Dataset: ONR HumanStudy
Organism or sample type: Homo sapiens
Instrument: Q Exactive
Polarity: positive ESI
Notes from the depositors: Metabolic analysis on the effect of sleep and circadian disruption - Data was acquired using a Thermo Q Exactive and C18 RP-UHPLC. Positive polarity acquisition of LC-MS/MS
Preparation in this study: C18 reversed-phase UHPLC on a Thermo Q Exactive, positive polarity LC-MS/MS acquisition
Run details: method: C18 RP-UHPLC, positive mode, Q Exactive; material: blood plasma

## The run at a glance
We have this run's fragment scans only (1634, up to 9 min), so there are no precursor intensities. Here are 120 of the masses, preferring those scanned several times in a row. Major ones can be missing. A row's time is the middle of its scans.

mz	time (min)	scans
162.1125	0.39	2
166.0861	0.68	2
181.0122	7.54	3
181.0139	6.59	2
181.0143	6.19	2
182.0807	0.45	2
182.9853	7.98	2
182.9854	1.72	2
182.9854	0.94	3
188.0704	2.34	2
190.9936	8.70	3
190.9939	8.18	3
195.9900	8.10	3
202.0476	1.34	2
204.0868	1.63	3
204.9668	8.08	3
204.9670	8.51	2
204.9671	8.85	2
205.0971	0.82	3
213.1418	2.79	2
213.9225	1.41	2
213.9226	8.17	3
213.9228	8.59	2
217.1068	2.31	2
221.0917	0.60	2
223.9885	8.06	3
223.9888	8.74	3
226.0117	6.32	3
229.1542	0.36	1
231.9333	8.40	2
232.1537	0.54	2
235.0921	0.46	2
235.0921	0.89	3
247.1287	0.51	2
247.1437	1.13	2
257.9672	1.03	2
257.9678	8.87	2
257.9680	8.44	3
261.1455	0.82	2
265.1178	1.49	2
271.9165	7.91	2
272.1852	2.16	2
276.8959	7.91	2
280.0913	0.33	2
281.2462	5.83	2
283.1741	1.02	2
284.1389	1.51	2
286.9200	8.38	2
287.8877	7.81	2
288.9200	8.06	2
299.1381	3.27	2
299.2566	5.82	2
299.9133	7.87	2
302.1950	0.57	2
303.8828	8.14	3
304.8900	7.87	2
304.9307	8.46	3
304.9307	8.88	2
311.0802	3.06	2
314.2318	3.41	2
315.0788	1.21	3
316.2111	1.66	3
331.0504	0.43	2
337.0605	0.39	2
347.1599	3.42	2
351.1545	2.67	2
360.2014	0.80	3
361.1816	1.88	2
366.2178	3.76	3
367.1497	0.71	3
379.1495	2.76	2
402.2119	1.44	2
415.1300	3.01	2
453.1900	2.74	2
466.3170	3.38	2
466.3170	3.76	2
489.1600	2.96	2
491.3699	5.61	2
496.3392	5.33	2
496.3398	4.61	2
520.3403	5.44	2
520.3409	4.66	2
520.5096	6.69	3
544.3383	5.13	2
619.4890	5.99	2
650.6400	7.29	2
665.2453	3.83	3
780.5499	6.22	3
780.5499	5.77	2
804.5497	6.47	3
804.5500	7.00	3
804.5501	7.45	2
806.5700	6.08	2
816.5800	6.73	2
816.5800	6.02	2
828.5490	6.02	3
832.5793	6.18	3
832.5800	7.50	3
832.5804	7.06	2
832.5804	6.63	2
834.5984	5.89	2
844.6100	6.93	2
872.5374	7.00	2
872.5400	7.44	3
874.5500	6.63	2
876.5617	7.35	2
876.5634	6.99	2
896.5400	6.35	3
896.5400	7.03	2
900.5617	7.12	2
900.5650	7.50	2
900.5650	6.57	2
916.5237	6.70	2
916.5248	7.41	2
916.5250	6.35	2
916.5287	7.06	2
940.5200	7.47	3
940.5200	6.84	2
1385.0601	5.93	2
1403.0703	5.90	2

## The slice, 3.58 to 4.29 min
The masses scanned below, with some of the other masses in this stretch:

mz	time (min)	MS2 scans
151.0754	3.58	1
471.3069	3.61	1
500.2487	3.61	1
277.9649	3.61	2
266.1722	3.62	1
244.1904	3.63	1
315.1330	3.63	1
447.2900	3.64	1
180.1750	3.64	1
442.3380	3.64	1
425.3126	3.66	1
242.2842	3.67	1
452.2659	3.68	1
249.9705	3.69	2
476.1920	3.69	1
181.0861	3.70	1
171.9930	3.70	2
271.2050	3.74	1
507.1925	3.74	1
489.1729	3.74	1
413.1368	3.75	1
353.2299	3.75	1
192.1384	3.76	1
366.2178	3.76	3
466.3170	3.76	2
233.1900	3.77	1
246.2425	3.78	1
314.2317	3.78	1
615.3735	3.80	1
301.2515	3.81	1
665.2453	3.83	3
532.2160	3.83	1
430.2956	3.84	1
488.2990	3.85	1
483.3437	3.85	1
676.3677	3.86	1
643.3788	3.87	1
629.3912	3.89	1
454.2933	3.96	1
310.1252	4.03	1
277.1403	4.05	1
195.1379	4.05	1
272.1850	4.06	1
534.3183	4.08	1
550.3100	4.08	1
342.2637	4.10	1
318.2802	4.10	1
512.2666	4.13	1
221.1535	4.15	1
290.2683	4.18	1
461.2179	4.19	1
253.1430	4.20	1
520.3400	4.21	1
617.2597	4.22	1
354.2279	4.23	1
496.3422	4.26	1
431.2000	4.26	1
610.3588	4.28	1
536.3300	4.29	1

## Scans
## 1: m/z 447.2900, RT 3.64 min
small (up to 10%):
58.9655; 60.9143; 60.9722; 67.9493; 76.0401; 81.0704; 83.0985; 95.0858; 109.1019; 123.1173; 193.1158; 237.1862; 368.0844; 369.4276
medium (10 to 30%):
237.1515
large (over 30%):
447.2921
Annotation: The ion is C21H44NaO8+. This ion alone may not settle the call.

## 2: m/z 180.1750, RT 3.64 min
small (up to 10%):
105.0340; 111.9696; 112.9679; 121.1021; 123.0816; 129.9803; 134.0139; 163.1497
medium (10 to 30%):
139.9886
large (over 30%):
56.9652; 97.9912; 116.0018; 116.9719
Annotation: Tentative composition C12H22N+. Some main peaks are unassigned, so the spectrum may be mixed.

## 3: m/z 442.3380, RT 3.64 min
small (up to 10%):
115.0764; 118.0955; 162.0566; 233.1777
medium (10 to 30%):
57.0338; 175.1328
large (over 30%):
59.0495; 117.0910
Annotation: Likely PPG (7), CC(O)COC(C)COC(C)COC(C)COC(C)COC(C)COC(C)CO (C21H44O8, [M+NH4]+). Class: Organooxygen compounds.
Chance of each structure for C21H44O8 [M+NH4]+:
- PPG (7), CC(O)COC(C)COC(C)COC(C)COC(C)COC(C)COC(C)CO (0.86)
- CC(O)COCC(C)OCC(C)OCC(C)OCC(C)OCC(C)OCC(C)O (0.03)
- not listed (0.11)
Peaks:
- 175.1328 C9H19O3+
- 117.0910 C6H13O2+
- 115.0764 C6H11O2+
- 59.0495 C3H7O+
- 57.0338 C3H5O+

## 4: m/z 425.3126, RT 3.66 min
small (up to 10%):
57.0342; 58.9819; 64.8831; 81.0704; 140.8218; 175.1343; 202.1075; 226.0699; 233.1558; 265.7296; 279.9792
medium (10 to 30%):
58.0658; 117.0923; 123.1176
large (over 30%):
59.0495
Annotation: Appears at about the same time as scan 3, and together they fit one molecule, C21H44O8, as [M+NH4]+ there and [M+H]+ here. Likely PPG (7), CC(O)COC(C)COC(C)COC(C)COC(C)COC(C)COC(C)CO (C21H44O8, [M+H]+).
Chance of each structure for C21H44O8 [M+H]+:
- PPG (7), CC(O)COC(C)COC(C)COC(C)COC(C)COC(C)COC(C)CO (0.79)
- not listed (0.21)
Peaks:
- 123.1176 C9H15+
- 81.0704 C6H9+
- 59.0495 C3H7O+
- 57.0342 C3H5O+

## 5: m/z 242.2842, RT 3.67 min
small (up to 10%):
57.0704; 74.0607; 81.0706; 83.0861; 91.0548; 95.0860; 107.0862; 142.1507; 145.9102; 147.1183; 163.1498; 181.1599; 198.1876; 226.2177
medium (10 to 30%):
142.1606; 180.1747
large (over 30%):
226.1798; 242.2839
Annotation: The ion is C16H36N+. A better scan would help confirm this.

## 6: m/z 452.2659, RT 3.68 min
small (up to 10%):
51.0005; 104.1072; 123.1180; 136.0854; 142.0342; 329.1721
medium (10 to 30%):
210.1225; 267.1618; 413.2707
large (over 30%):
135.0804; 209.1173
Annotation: Ion C24H38NO7+, likely [M+NH4]+ of C24H34O7; structure open. Class: Benzene and substituted derivatives. A better scan would help confirm this.
Chance of each structure for C24H34O7 [M+NH4]+:
- CC(O)COCC(O)COc1ccc(C(C)(C)c2ccc(OCC(O)CO)cc2)cc1 (0.18)
- CC(C)(c1ccc(OCC(O)CO)cc1)c1ccc(OCC(O)COCCCO)cc1 (in silico) (0.05)
- not listed (0.77)
Peaks:
- 209.1173 C12H17O3+
- 135.0804 C9H11O+

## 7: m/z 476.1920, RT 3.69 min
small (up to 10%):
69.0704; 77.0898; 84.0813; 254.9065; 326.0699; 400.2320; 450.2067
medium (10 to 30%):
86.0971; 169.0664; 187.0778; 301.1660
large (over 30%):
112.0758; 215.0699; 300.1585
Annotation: Ion C24H30NO9+, likely [M+H]+ of C24H29NO9; structure open.
Peaks:
- 301.1660 C15H25O6+
- 300.1585 C18H22NO3+
- 215.0699 C13H11O3+
- 112.0758 C6H10NO+
- 86.0971 C5H12N+
- 84.0813 C5H10N+
- 69.0704 C5H9+

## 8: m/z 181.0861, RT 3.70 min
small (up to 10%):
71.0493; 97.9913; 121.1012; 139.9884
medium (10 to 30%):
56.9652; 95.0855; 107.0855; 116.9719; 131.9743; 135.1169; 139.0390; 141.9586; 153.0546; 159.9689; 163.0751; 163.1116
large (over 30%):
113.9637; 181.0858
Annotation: The ion is C10H13O3+.

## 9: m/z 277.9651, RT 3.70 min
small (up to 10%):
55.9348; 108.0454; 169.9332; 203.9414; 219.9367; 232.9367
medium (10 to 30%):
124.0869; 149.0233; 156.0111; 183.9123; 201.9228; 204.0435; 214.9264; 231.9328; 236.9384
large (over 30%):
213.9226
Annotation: Reads as inorganic or metal-containing ion.

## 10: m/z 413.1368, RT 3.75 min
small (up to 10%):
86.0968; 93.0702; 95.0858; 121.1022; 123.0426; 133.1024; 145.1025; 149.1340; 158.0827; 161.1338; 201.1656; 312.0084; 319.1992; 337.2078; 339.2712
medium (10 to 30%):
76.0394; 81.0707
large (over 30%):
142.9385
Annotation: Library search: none. Formula: undetermined. By mass alone: 121.1022 C9H13+, 86.0968 C5H12N+, 81.0707 C6H9+, 76.0394 C2H6NO2+.

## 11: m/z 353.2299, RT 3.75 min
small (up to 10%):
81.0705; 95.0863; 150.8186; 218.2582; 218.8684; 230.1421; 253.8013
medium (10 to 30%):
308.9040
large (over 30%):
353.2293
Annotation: Tentative composition C20H33O5+. A better scan would help confirm this.

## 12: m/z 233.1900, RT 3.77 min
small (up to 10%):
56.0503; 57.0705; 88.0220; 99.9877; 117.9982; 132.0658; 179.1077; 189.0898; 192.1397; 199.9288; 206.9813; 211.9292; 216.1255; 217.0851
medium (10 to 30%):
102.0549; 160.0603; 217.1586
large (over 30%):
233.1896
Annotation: Tentative composition C16H25O+. The call may need more than this one scan.

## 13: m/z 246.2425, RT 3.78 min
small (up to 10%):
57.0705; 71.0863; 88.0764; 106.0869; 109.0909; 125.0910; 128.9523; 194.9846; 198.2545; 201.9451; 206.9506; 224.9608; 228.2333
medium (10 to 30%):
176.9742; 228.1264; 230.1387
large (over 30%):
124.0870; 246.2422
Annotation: Tentative composition C14H32NO2+.

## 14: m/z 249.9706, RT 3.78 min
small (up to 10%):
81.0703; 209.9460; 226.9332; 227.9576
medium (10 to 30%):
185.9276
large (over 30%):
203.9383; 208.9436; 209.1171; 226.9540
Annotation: Reads as inorganic or metal-containing ion.

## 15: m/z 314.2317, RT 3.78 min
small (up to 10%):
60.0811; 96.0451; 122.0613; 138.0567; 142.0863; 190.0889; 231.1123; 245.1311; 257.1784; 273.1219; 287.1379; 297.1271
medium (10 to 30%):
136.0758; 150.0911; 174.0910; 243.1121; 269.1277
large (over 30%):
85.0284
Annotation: Tentative composition C17H32NO4+. Class: Fatty Acyls.
Peaks:
- 150.0911 C9H12NO+
- 142.0863 C7H12NO2+
- 136.0758 C8H10NO+
- 96.0451 C5H6NO+
- 85.0284 C4H5O2+
- 60.0811 C3H10N+

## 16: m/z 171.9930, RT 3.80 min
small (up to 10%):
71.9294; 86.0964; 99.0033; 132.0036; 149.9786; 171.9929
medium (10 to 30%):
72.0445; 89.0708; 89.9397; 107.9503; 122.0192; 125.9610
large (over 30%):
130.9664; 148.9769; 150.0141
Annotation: Reads as inorganic or metal-containing ion.

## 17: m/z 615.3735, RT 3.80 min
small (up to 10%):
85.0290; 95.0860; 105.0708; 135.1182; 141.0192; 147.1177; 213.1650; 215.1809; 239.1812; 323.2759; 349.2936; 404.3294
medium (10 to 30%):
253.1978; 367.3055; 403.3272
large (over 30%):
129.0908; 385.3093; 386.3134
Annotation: Ion C32H55O11+, likely [M+H]+ of C32H54O11; structure open. Class: Steroids and steroid derivatives.
Peaks:
- 385.3093 C26H41O2+
- 349.2936 C19H41O5+
- 213.1650 C16H21+
- 147.1177 C11H15+
- 141.0192 C6H5O4+
- 129.0908 C7H13O2+
- 105.0708 C8H9+
- 95.0860 C7H11+
- 85.0290 C4H5O2+

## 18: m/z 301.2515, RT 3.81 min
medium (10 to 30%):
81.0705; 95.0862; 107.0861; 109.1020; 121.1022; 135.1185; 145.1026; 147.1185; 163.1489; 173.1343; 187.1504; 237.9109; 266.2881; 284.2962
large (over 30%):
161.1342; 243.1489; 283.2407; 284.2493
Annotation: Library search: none. Formula: undetermined. Mass differences fit H2O to 283.2407. By mass alone: 163.1489 C12H19+, 121.1022 C9H13+, 109.1020 C8H13+, 107.0861 C8H11+, 95.0862 C7H11+, 81.0705 C6H9+.

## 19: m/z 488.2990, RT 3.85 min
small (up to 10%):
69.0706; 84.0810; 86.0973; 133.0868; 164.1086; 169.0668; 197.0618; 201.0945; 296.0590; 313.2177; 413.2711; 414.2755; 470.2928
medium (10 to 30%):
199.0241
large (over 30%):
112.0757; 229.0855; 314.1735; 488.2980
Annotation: Tentative composition C26H43NNaO6+. Class: Steroids and steroid derivatives. A better scan would help confirm this.
Chance of each structure for C26H43NO6 [M+Na]+:
- CC(CCC(=O)NCC(=O)O)C1CCC2C3(O)CCC4CC(O)CCC4(C)C3CC(O)C12C (0.09)
- CC(CCC(=O)NCC(=O)O)C1CCC2C3CC(O)C4CC(O)CCC4(C)C3CC(O)C12C (0.06)
- not listed (0.85)
Peaks:
- 488.2980 C26H43NNaO6+ (precursor)
- 413.2711 C26H37O4+
- 314.1735 C17H25NNaO3+
- 313.2177 C21H29O2+
- 229.0855 C14H13O3+
- 199.0241 C8H7O6+
- 112.0757 C6H10NO+
- 86.0973 C5H12N+
- 84.0810 C5H10N+
- 69.0706 C5H9+

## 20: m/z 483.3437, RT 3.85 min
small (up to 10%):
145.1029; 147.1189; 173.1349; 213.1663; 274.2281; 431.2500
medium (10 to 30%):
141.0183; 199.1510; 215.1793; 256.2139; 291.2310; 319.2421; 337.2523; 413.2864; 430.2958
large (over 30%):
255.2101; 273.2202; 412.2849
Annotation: Tentative composition C26H47N2O6+.
Peaks:
- 430.2958 C26H40NO4+
- 412.2849 C26H38NO3+
- 337.2523 C24H33O+
- 319.2421 C24H31+
- 291.2310 C19H31O2+
- 273.2202 C19H29O+
- 255.2101 C19H27+
- 215.1793 C16H23+
- 141.0183 C6H5O4+

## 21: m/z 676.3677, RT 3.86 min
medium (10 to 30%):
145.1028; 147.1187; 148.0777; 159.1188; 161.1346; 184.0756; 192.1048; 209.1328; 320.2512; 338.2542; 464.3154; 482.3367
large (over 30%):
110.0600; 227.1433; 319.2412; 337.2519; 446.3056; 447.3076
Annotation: Tentative composition C36H54NO11+.
Peaks:
- 482.3367 C31H46O4+•
- 464.3154 C30H42NO3+
- 446.3056 C30H40NO2+
- 337.2519 C24H33O+
- 320.2512 C24H32+•
- 319.2412 C24H31+
- 227.1433 C16H19O+
- 209.1328 C16H17+
- 184.0756 C12H10NO+
- 110.0600 C6H8NO+

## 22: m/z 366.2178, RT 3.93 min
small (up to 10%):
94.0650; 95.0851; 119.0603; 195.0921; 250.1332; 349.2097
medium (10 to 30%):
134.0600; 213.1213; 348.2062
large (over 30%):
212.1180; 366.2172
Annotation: Ion C22H28N3O2+, likely [M+H]+ of C22H27N3O2; structure open. Class: Benzene and substituted derivatives.
Peaks:
- 366.2172 C22H28N3O2+ (precursor)
- 348.2062 C22H26N3O+
- 250.1332 C16H16N3+
- 212.1180 C13H14N3+
- 195.0921 C13H11N2+
- 134.0600 C8H8NO+
- 119.0603 C7H7N2+
- 94.0650 C6H8N+

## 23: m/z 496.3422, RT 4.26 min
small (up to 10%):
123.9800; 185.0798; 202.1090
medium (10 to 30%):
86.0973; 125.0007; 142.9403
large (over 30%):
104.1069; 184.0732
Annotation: The ion is C24H51NO7P+. Class: Glycerophospholipids.
Peaks:
- 184.0732 C5H15NO4P+
- 125.0007 C2H6O4P+
- 104.1069 C5H14NO+
- 86.0973 C5H12N+

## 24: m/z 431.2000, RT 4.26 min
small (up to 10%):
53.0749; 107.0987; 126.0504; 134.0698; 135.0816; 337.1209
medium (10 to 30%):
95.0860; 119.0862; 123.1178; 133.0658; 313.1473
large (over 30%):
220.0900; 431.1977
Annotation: Tentative composition C27H23N6+. A better scan would help confirm this.

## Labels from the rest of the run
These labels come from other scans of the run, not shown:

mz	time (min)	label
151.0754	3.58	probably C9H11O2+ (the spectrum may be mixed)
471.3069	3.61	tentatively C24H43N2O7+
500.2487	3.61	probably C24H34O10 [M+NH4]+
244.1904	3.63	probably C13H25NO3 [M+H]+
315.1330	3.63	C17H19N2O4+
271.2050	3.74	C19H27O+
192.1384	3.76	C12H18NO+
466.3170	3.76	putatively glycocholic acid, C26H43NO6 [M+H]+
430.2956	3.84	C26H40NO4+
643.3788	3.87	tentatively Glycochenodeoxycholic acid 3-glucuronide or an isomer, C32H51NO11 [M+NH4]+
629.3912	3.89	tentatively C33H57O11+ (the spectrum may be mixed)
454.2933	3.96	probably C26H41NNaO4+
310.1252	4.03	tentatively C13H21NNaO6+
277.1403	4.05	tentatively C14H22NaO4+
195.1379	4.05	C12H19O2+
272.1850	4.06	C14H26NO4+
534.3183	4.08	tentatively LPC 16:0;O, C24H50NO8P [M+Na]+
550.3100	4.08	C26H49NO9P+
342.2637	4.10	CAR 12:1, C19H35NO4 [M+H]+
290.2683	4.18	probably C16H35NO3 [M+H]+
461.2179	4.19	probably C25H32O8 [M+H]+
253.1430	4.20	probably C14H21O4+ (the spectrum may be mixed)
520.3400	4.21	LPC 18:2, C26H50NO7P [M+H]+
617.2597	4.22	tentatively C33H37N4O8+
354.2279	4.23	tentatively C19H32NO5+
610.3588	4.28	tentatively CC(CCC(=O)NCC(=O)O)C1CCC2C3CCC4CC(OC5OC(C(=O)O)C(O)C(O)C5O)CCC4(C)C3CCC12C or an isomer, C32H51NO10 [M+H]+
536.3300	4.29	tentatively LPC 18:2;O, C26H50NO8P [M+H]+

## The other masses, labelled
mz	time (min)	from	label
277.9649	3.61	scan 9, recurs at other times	probably an inorganic or metal-containing ion (perhaps background, or a peak's tail)
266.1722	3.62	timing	probably [M+Na]+ of the molecule that gives 244.1904 (C13H25NO3)
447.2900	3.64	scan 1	probably C21H44NaO8+
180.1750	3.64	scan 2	tentatively C12H22N+ (the spectrum may be mixed)
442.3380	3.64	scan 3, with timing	probably [M+NH4]+ of the molecule that gives 425.3126 (likely PPG (7)), usually a lab contaminant
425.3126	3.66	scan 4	likely PPG (7), C21H44O8 [M+H]+, usually a lab contaminant
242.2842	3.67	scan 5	probably C16H36N+
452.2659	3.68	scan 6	probably C24H34O7 [M+NH4]+
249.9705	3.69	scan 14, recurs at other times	probably an inorganic or metal-containing ion (perhaps background, or a peak's tail)
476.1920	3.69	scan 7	probably C24H29NO9 [M+H]+
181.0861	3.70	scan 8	probably C10H13O3+
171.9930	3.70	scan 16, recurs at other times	probably an inorganic or metal-containing ion (perhaps background, or a peak's tail)
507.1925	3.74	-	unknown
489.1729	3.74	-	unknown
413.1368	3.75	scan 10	unknown
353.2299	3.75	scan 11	tentatively C20H33O5+
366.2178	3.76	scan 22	probably C22H27N3O2 [M+H]+
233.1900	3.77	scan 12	tentatively C16H25O+
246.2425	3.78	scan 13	tentatively C14H32NO2+
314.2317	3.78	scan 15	tentatively C17H32NO4+
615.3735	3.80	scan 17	probably C32H54O11 [M+H]+
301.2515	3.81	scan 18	unknown
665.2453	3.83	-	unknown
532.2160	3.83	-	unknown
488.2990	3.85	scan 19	tentatively C26H43NNaO6+
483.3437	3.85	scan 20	tentatively C26H47N2O6+
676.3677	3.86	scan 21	tentatively C36H54NO11+
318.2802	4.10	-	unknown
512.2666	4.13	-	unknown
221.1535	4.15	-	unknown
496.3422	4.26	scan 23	C24H51NO7P+
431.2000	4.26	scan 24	tentatively C27H23N6+

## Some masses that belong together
- At 3.63 min, 2 masses probably come from one molecule, C13H25NO3: 244.1904 [M+H]+ and 266.1722 [M+Na]+.
- At 3.66 min, 2 masses probably come from one molecule, likely PPG (7) (C21H44O8), usually a lab contaminant: 425.3126 [M+H]+ and 442.3380 [M+NH4]+.